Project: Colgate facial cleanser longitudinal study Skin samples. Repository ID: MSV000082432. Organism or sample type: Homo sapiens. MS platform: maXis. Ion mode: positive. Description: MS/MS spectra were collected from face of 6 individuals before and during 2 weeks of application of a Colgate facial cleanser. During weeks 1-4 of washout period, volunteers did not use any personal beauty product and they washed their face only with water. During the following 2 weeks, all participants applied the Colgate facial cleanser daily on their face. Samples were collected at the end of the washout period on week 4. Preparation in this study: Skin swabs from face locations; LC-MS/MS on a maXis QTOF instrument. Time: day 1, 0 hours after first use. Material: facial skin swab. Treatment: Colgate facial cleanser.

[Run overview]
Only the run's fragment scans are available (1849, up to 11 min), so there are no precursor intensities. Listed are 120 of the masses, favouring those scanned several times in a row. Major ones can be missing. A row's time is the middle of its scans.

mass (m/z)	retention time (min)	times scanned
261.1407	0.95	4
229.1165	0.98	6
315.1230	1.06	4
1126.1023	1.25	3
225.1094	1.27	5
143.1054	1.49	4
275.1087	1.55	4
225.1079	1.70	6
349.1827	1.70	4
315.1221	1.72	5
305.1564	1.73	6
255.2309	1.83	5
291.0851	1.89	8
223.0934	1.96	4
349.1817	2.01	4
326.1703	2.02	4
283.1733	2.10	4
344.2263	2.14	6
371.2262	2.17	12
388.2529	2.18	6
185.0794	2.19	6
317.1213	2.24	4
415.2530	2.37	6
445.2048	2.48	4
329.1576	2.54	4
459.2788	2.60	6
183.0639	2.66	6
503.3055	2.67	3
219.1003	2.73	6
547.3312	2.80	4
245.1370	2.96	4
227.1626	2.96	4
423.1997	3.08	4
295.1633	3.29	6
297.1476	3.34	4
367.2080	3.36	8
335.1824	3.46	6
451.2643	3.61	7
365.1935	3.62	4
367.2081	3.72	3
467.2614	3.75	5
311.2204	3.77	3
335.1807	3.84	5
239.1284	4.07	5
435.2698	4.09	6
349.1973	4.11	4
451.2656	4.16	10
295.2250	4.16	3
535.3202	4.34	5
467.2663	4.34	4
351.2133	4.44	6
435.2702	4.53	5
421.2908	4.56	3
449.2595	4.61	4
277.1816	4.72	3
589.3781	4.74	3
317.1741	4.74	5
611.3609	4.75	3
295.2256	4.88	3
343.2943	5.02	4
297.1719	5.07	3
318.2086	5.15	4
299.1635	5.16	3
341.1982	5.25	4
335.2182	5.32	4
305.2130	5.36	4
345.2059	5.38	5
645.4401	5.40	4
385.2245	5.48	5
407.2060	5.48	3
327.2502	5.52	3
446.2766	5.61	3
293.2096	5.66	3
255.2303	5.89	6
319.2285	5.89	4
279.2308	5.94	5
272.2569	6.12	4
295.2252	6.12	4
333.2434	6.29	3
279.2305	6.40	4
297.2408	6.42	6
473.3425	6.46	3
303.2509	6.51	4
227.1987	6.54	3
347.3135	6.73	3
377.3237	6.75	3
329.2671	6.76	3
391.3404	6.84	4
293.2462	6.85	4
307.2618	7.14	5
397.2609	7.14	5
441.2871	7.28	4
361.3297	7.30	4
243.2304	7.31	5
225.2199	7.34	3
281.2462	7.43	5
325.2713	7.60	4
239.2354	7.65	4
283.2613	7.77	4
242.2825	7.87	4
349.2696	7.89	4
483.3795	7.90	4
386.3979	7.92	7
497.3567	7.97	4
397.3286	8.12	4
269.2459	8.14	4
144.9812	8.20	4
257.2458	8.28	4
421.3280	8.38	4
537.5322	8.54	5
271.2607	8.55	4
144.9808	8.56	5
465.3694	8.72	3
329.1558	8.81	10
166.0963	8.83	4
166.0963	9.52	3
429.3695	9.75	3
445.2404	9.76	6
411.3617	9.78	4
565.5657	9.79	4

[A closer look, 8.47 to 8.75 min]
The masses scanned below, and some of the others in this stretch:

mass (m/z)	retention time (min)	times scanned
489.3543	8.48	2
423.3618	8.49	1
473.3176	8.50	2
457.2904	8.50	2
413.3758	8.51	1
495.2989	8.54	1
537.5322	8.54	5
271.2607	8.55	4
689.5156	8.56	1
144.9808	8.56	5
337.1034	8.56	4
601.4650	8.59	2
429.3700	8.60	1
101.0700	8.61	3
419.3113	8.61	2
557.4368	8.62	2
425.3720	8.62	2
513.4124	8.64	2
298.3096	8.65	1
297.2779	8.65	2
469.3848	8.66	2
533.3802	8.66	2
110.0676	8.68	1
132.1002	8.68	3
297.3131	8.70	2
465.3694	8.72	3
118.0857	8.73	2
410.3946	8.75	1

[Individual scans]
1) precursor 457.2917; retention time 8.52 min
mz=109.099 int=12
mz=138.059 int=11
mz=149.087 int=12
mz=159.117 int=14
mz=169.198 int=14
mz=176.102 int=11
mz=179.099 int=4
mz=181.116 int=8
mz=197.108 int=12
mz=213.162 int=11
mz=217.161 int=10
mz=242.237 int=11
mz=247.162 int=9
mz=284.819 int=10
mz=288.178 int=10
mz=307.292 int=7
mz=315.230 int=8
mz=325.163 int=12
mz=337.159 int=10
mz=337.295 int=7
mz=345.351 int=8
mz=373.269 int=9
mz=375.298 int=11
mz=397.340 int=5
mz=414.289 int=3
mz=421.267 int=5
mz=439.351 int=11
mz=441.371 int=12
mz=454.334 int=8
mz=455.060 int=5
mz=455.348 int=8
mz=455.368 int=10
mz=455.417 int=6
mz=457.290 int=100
The ion is C26H42NaO5+. This ion alone may not settle the call.

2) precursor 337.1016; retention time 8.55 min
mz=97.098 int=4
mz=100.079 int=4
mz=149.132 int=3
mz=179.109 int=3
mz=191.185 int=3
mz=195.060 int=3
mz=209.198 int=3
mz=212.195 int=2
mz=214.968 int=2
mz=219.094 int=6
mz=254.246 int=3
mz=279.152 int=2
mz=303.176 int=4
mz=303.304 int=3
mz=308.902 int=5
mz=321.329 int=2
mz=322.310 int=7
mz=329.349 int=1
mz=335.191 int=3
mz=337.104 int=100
Tentative composition C18H18NaO5+. This scan alone may not settle the call.

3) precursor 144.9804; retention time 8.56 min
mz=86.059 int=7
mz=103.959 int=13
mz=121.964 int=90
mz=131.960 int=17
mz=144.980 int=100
Reads as inorganic or metal-containing ion. Estimated probability 0.80.

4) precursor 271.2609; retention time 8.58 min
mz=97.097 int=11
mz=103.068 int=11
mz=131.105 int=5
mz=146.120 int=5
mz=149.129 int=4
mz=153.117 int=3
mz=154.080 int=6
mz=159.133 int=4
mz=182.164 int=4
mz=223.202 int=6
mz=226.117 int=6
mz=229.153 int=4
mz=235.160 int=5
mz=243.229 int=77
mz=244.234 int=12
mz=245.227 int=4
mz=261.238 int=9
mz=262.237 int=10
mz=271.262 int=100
The ion is C17H35O2+. This scan alone may not settle the call.

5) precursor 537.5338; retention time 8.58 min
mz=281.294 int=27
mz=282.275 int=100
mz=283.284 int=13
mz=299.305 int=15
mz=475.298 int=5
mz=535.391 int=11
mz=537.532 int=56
Tentative composition C34H69N2O2+. Much of the strong signal is not assigned to this ion.

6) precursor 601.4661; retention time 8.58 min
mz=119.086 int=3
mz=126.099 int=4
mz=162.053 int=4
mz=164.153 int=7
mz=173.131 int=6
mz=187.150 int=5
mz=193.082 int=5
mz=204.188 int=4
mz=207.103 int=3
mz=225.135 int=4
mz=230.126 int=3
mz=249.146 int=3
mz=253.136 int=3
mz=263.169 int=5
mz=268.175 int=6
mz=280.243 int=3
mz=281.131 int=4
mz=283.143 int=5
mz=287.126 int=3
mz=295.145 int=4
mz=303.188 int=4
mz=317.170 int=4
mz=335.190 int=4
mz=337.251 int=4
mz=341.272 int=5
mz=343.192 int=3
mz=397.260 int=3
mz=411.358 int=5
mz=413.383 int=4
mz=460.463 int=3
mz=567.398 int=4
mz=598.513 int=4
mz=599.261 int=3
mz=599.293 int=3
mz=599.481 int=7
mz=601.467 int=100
Tentative composition C32H66NaO8+. This ion alone may not settle the call.

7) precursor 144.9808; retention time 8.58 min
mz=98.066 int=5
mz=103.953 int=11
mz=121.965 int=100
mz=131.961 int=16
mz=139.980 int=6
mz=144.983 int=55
Reads as inorganic or metal-containing ion. Estimated probability 0.80.

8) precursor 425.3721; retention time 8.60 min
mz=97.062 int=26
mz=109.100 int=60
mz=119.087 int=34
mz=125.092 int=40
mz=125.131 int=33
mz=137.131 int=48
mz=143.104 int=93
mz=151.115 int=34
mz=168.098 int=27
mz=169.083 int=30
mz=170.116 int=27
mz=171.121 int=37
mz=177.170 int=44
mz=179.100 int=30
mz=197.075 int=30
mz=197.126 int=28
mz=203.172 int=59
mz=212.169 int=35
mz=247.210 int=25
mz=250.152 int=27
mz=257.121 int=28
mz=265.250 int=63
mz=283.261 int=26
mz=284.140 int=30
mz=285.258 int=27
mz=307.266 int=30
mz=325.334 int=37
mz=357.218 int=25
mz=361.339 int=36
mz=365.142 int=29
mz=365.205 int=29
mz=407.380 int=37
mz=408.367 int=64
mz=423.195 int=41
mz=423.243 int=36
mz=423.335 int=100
Tentative composition C25H49N2O3+. This scan alone may not settle the call. Much of the strong signal is not assigned to this ion.

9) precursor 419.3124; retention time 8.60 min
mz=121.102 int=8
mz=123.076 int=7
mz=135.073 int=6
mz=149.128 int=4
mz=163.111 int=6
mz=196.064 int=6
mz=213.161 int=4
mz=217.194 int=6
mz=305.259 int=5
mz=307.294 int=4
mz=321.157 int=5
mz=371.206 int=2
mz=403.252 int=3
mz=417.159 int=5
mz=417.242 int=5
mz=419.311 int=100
Tentative composition C26H43O4+. This scan alone may not settle the call.

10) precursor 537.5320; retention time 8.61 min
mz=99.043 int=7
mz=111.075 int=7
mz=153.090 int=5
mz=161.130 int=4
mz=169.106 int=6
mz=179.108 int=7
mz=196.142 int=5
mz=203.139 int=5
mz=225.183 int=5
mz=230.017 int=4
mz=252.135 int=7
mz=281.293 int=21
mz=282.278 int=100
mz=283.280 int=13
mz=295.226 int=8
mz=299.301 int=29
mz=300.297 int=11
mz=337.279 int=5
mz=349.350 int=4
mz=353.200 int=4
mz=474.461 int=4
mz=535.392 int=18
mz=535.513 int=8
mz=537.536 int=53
C34H69N2O2+; most likely C34H68N2O2 as [M+H]+. No structure assigned. Estimated probability 0.75.
Ranked candidates for C34H68N2O2 [M+H]+: N-[2-(hexadecanoylamino)ethyl]hexadecanamide, CCCCCCCCCCCCCCCC(=O)NCCNC(=O)CCCCCCCCCCCCCCC: 0.38; 2-hexyl-N-[2-(2-hexyldecanoylamino)ethyl]decanamide, CCCCCCCCC(CCCCCC)C(=O)NCCNC(=O)C(CCCCCC)CCCCCCCC: 0.04; something else: 0.58
Peaks: 99.043: C5H7O2+; 153.090: C9H13O2+; 161.130: C7H17N2O2+; 179.108: C11H15O2+; 225.183: C14H25O2+; 281.293: C18H37N2+; 282.278: C18H36NO+; 537.536: precursor

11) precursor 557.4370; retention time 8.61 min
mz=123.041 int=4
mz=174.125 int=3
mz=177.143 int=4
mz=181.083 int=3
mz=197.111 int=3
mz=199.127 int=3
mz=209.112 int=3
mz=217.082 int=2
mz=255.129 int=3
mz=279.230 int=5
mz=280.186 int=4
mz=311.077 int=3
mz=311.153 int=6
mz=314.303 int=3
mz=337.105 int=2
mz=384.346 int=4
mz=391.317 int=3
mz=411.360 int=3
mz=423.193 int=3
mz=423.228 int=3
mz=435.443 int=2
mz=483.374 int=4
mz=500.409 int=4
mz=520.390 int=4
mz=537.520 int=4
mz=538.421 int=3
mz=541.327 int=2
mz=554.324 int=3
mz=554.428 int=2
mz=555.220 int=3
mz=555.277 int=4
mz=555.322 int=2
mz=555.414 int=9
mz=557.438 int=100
Tentative composition C30H62NaO7+. This ion alone may not settle the call.

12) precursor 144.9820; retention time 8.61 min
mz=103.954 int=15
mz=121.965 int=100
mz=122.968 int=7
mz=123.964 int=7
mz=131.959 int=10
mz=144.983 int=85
Tentative composition C5H2N2NaS+. This scan alone may not settle the call. Much of the strong signal is not assigned to this ion.

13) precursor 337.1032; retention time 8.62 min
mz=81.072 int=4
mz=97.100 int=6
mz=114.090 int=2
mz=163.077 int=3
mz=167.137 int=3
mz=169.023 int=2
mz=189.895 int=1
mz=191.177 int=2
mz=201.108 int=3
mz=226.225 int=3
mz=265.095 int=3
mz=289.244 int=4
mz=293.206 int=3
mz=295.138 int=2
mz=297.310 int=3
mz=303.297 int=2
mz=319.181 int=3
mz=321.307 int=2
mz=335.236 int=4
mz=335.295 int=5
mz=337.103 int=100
Tentative composition C18H18NaO5+. This scan alone may not settle the call.

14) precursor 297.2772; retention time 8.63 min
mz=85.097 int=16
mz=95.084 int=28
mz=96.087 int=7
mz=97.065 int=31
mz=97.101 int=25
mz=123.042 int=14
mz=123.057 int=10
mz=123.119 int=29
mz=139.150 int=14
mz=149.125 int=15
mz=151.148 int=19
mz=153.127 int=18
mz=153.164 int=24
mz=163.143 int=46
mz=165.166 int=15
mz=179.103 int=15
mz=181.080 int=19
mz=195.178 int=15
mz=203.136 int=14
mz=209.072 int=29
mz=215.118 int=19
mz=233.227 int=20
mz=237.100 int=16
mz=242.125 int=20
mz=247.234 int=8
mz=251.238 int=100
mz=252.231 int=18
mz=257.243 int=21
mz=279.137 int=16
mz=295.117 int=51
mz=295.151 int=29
Small ions: 153.164 C11H21+, 151.148 C11H19+, 97.101 C7H13+.

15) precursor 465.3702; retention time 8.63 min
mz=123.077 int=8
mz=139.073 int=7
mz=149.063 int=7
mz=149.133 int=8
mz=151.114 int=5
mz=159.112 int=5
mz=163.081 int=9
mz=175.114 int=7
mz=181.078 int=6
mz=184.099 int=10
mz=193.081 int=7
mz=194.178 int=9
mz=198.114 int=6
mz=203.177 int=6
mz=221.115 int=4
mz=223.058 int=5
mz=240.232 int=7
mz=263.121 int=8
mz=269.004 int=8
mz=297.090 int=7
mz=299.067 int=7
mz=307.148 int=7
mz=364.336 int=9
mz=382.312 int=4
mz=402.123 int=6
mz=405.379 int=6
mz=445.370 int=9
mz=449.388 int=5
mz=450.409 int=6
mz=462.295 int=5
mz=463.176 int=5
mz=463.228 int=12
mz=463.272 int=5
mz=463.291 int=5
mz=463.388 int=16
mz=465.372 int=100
Tentative composition C30H50NaO2+. This ion alone may not settle the call.

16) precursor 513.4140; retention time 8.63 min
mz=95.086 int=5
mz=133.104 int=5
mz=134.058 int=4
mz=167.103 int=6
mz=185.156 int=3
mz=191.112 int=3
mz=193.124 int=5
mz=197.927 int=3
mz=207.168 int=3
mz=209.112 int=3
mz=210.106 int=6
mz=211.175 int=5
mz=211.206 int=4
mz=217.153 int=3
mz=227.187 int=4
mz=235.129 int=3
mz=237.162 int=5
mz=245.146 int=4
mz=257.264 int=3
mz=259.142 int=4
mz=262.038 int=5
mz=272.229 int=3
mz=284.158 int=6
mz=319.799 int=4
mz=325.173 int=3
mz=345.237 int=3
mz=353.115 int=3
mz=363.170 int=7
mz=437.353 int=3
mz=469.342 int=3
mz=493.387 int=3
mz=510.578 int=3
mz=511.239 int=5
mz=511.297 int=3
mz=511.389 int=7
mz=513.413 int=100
Tentative composition C28H58NaO6+. This ion alone may not settle the call.

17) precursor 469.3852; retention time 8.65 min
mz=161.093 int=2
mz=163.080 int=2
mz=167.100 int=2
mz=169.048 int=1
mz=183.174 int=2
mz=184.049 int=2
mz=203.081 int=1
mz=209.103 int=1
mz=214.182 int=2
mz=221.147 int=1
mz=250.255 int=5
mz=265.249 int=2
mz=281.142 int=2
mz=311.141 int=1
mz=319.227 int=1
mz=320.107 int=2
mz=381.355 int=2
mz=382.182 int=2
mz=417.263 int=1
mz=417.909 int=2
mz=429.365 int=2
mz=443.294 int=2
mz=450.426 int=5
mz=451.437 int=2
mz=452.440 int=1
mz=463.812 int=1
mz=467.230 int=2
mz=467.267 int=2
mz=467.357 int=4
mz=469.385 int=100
The ion is C26H54NaO5+. This ion alone may not settle the call.

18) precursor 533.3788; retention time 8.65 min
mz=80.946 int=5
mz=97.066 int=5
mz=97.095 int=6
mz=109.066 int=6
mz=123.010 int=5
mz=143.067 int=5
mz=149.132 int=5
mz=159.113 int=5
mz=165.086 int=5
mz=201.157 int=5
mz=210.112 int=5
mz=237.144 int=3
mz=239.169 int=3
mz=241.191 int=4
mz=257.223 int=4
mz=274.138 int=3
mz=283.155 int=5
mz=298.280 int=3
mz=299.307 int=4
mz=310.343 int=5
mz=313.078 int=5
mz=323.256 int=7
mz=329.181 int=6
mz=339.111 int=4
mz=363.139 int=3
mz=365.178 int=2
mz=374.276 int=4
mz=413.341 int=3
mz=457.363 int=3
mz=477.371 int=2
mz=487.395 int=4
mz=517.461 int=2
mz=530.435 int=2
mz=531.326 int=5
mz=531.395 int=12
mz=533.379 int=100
Small ions: 149.132 C11H17+, 109.066 C7H9O+.

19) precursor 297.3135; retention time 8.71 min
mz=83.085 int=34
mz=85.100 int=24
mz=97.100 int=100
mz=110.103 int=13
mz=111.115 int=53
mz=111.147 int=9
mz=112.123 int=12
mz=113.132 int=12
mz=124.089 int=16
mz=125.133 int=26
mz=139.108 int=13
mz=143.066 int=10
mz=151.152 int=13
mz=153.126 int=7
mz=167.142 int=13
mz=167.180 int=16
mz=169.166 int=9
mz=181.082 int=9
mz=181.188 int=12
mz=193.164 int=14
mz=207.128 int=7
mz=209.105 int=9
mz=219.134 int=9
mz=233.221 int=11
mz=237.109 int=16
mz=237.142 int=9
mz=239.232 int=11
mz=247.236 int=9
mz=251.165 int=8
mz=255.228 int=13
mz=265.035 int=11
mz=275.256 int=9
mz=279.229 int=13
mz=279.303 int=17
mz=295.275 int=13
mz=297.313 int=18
Tentatively phytol, CC(=CCO)CCCC(C)CCCC(C)CCCC(C)C or a related isomer (C20H40O, [M+H]+). Estimated probability 0.57.
Peaks: 83.085: C6H11+; 85.100: C6H13+; 97.100: C7H13+; 113.132: C8H17+; 125.133: C9H17+; 167.180: C12H23+; 279.303: C20H39+ (loss of H2O); 297.313: precursor

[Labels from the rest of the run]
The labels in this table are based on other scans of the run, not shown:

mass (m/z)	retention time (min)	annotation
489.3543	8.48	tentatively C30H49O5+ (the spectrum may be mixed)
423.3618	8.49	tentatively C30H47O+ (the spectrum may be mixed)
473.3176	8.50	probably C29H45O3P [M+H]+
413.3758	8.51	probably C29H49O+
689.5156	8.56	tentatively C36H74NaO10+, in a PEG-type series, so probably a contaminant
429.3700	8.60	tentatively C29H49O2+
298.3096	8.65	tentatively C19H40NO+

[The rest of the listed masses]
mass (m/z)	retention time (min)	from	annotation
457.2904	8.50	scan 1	probably C26H42NaO5+
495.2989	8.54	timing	probably [M+Na]+ of the molecule that gives 473.3176 (C29H45O3P)
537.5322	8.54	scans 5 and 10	probably C34H68N2O2 [M+H]+
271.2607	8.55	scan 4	probably C17H35O2+
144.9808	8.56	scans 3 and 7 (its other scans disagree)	probably an inorganic or metal-containing ion
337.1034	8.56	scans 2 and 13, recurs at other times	tentatively C18H18NaO5+ (perhaps background, or a peak's tail)
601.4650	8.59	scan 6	tentatively C32H66NaO8+, in a PEG-type series, so probably a contaminant
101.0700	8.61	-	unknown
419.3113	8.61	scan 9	tentatively C26H43O4+
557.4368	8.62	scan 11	tentatively C30H62NaO7+, in a PEG-type series, so probably a contaminant
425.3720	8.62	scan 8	tentatively C25H49N2O3+ (the spectrum may be mixed)
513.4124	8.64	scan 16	tentatively C28H58NaO6+, in a PEG-type series, so probably a contaminant
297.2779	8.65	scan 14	unknown
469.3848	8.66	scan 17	probably C26H54NaO5+, in a PEG-type series, so probably a contaminant
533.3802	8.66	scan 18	unknown
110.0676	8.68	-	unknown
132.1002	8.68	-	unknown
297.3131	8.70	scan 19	tentatively phytol or an isomer, C20H40O [M+H]+
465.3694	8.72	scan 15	tentatively C30H50NaO2+
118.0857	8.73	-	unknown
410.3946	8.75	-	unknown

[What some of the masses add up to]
- At 8.50 min, 2 masses probably come from one molecule, C29H45O3P: 473.3176 [M+H]+ and 495.2989 [M+Na]+.